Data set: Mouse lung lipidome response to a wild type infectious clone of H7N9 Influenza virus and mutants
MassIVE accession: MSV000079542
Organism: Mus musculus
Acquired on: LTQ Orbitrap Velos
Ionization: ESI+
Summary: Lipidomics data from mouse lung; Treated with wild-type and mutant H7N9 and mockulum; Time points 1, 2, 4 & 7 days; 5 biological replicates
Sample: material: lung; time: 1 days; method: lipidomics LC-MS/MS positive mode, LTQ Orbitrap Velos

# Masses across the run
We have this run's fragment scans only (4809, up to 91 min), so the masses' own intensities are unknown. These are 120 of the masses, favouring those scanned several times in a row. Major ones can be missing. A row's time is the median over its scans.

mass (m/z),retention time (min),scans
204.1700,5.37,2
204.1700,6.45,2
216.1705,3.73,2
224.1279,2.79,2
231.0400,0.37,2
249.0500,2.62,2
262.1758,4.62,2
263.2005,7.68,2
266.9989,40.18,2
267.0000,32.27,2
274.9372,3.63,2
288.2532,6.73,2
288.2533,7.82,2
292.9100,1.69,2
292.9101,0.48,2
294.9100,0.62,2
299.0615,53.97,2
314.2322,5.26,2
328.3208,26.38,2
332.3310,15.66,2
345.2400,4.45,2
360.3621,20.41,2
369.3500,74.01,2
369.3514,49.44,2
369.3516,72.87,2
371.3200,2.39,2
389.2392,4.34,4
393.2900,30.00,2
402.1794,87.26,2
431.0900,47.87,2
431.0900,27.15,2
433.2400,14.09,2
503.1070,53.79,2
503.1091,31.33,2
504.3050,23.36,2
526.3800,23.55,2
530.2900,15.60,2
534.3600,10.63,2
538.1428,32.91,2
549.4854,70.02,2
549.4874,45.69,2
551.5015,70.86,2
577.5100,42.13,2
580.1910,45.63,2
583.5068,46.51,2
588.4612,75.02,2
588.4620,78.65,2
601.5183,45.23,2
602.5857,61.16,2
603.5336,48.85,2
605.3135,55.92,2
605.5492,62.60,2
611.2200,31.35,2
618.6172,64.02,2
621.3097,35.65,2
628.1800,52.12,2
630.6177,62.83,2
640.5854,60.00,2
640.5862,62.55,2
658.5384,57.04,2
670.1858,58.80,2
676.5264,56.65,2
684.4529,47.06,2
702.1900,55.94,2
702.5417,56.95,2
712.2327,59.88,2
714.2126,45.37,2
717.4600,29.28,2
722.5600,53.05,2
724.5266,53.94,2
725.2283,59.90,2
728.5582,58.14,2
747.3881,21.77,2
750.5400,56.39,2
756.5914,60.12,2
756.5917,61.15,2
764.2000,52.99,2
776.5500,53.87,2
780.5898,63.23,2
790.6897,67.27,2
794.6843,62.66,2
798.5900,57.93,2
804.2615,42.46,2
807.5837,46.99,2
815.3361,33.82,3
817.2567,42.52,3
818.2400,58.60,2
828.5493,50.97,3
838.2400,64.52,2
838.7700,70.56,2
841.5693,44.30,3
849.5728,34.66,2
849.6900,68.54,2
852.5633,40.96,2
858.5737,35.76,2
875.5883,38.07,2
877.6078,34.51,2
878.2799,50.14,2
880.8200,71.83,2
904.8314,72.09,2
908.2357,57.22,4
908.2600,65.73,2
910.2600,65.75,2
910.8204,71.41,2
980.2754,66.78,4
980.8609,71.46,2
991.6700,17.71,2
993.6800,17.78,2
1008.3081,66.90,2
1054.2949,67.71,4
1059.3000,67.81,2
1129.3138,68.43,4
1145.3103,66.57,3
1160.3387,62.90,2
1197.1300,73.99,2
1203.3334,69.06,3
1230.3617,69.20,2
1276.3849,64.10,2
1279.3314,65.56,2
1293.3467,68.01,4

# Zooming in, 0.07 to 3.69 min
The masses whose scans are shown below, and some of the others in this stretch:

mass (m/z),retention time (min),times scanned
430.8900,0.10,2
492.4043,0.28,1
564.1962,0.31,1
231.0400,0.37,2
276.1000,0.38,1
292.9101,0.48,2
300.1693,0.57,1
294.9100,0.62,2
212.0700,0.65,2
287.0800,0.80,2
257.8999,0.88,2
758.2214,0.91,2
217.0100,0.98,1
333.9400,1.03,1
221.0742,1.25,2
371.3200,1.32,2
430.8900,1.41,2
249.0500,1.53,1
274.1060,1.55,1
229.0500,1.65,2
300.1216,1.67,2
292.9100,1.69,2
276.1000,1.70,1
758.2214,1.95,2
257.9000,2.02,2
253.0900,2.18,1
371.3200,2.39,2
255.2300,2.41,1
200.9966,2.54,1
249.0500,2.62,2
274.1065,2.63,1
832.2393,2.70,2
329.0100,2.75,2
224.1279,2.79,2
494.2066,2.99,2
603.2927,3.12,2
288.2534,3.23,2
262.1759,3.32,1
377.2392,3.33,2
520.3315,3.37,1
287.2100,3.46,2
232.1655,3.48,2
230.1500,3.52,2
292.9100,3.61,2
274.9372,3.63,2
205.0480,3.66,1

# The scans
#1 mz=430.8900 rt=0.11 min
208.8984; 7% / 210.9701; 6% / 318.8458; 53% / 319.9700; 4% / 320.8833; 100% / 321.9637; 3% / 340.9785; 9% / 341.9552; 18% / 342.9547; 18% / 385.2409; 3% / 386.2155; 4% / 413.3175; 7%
Reads as inorganic or metal-containing ion.

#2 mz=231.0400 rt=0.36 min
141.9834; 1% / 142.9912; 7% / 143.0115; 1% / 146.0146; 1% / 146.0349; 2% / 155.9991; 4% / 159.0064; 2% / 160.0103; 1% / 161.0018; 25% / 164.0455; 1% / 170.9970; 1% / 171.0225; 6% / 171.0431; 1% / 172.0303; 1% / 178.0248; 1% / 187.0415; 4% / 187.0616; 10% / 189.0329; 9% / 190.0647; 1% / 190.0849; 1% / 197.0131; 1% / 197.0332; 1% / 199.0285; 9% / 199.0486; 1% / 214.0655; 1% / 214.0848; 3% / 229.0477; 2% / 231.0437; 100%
Likely formula C8H10N2O4S ([M+H]+, ion C8H11N2O4S+).

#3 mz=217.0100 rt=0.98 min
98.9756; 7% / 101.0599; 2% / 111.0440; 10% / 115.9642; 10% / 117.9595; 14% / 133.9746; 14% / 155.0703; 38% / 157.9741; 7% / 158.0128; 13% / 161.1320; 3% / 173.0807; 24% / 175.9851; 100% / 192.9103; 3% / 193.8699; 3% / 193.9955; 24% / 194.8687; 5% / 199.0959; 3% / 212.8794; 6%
No confident formula. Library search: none.

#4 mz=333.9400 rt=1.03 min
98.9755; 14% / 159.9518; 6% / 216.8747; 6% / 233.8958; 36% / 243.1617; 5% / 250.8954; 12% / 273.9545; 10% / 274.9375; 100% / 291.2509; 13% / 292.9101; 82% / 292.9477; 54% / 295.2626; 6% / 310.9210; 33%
Reads as inorganic or metal-containing ion.

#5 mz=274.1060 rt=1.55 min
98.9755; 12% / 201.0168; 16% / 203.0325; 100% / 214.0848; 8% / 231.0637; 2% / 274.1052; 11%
No confident formula. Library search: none.

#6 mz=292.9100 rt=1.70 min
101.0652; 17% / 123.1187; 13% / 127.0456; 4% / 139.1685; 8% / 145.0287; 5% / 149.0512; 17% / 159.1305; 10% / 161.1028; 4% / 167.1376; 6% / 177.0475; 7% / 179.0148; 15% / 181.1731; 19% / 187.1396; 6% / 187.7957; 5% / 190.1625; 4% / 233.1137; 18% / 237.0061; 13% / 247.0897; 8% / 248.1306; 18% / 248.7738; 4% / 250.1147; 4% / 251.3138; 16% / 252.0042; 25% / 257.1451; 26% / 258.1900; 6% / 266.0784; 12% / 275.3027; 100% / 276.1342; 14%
Reads as inorganic or metal-containing ion. This scan alone may not settle the call.

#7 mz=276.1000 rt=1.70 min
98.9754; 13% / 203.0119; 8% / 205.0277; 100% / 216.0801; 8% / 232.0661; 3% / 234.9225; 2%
Candidate ion formulas, none certain: C10H18N3O4S+ 0.23; C18H14NO2+ 0.11. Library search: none.

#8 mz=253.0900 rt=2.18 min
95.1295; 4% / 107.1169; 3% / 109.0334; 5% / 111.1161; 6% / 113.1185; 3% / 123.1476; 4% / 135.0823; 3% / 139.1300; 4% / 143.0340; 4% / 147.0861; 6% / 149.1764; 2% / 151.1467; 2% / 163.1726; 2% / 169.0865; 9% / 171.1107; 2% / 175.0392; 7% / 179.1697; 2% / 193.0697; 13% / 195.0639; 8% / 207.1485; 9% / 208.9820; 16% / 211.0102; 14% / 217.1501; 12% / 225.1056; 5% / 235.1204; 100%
Losses from the precursor: C2H4O2 to 193.0697. Small ions: 169.0865 C9H13O3+, 111.1161 C8H15+. No confident formula. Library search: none.

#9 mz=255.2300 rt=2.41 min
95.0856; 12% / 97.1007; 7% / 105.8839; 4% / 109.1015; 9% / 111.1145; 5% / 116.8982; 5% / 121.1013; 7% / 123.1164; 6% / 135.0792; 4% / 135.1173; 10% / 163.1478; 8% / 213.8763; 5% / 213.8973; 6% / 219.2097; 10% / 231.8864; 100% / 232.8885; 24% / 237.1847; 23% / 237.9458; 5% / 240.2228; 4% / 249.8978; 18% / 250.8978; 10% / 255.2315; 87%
Best ion formula, uncertain: C16H31O2+. The call may need more than this one scan. Much of the strong signal is not assigned to this ion.

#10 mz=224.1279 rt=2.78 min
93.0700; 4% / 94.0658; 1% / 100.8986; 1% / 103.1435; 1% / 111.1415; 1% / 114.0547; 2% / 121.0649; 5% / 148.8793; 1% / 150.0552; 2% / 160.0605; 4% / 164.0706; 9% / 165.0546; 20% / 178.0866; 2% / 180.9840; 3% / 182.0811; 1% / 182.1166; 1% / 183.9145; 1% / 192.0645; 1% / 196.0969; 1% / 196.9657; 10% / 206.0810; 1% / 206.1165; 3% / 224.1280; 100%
Fragments: 165.0546 C9H9O3+, 164.0706 C9H10NO2+. Ion formula C12H18NO3+; adduct and structure open.

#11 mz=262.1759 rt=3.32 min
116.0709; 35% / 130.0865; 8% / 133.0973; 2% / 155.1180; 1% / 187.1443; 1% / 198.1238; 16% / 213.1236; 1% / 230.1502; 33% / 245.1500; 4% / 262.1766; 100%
Assigned ions: 245.1500 C11H21N2O4+, 230.1502 C10H20N3O3+, 198.1238 C9H16N3O2+, 133.0973 C5H13N2O2+, 130.0865 C6H12NO2+, 116.0709 C5H10NO2+. Likely formula C11H23N3O4 ([M+H]+, ion C11H24N3O4+). Class: Carboxylic acids and derivatives.
Structure candidates for C11H23N3O4 [M+H]+, most likely first:
- COC(=O)NCCCCNCCCNC(=O)OC (in silico) 22%
- not listed 78%

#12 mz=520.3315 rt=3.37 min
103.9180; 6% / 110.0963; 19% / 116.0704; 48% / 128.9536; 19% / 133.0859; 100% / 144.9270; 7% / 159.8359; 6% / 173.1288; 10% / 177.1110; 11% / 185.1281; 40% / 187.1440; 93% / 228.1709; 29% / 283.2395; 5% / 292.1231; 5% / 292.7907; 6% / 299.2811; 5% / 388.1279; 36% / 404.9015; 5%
Best ion formula, uncertain: C22H50NO12+. This scan alone may not settle the call.

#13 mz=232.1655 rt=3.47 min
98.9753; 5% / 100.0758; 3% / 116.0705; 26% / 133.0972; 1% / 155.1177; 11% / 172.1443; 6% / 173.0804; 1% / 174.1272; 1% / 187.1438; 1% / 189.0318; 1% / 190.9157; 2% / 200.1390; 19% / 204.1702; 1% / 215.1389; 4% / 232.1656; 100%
Fragment formulas: 200.1390 C9H18N3O2+, 116.0705 C5H10NO2+. Likely formula C10H21N3O3 ([M+H]+, ion C10H22N3O3+). Class: Carboxylic acids and derivatives.

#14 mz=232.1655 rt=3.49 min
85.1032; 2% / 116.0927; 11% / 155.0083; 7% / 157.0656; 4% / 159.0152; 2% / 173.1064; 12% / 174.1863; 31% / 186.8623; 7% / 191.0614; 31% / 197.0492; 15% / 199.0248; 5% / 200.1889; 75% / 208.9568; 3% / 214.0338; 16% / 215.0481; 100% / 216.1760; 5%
Best ion formula, uncertain: C10H22N3O3+. This scan alone may not settle the call. Much of the strong signal is not assigned to this ion.

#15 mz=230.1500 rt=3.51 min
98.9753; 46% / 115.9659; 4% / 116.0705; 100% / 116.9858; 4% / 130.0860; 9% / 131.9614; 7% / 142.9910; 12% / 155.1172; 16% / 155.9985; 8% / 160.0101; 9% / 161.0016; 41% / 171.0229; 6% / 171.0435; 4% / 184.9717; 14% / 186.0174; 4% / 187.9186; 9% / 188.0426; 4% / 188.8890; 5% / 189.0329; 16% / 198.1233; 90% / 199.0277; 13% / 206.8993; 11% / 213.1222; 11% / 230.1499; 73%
Losses from the precursor: CH4O to 198.1233, C2H5NO2 to 155.1172. Ion formula C10H20N3O3+; adduct and structure open. This scan alone may not settle the call.

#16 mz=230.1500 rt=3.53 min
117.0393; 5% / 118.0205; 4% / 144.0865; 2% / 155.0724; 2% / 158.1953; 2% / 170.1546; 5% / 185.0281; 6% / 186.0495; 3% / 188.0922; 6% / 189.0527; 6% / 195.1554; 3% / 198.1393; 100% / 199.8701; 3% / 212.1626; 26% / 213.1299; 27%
Best ion formula, uncertain: C10H20N3O3+. This scan alone may not settle the call. Much of the strong signal is not assigned to this ion.

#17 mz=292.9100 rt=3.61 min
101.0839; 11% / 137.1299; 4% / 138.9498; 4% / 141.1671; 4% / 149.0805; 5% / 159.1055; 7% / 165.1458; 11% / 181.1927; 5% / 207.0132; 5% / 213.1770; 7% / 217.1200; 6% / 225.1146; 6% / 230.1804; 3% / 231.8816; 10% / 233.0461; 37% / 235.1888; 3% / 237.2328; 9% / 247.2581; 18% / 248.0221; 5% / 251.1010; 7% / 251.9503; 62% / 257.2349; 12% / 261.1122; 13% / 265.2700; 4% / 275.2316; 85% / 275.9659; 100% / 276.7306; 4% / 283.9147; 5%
Reads as inorganic or metal-containing ion. This scan alone may not settle the call.

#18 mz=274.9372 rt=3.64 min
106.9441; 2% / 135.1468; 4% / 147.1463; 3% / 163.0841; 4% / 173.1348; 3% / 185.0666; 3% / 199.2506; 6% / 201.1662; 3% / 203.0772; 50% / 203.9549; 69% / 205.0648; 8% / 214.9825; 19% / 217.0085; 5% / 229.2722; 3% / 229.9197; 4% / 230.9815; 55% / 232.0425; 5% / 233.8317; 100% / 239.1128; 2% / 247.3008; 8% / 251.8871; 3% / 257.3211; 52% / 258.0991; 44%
Reads as inorganic or metal-containing ion. This scan alone may not settle the call.

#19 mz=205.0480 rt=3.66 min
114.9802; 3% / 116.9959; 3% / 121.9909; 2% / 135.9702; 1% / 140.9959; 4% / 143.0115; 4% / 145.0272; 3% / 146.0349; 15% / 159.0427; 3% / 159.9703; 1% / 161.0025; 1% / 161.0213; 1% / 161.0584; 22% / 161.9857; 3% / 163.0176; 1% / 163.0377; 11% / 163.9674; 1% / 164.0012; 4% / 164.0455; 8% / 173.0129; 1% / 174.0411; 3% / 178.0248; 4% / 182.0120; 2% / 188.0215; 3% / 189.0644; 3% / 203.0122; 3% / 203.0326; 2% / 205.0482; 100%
Losses from the precursor: NH3 to 188.0215, C2H2O to 163.0377, CO2 to 161.0584, C2H4O2 to 145.0272. Candidate ion formulas, none certain: C5H10N4O3P+ 0.38; C6H10ClN4O2+ 0.16. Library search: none.

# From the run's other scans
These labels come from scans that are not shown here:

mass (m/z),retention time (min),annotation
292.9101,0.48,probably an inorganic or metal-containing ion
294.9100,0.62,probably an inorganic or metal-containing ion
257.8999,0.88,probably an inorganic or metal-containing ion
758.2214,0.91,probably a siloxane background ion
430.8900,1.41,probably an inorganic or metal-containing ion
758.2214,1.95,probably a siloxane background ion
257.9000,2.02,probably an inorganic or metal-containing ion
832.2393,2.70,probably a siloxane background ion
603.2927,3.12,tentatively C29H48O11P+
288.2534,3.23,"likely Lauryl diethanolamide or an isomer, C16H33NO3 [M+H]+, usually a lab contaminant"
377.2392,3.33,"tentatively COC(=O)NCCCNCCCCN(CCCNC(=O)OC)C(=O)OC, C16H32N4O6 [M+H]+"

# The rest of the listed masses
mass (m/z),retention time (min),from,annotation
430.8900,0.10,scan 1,probably an inorganic or metal-containing ion
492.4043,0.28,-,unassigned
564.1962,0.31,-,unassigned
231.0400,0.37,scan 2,probably C8H10N2O4S [M+H]+
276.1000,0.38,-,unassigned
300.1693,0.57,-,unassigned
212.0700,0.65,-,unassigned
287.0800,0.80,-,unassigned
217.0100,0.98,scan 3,unassigned
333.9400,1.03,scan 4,probably an inorganic or metal-containing ion
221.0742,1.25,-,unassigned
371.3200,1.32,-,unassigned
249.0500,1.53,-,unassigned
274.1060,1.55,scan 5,unassigned
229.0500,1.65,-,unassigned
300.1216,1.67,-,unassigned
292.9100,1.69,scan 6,probably an inorganic or metal-containing ion
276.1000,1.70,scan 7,unassigned
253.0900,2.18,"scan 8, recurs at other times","unassigned (perhaps background, or a peak's tail)"
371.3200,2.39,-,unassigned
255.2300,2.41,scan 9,tentatively C16H31O2+ (the spectrum may be mixed)
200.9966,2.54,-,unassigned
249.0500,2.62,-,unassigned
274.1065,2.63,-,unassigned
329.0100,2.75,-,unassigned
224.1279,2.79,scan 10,C12H18NO3+
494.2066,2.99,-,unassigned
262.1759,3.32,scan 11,probably C11H23N3O4 [M+H]+
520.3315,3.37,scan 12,tentatively C22H50NO12+
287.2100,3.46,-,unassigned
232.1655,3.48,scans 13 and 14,probably C10H21N3O3 [M+H]+
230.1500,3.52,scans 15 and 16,probably C10H20N3O3+
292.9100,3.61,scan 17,probably an inorganic or metal-containing ion
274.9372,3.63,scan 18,probably an inorganic or metal-containing ion
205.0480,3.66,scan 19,unassigned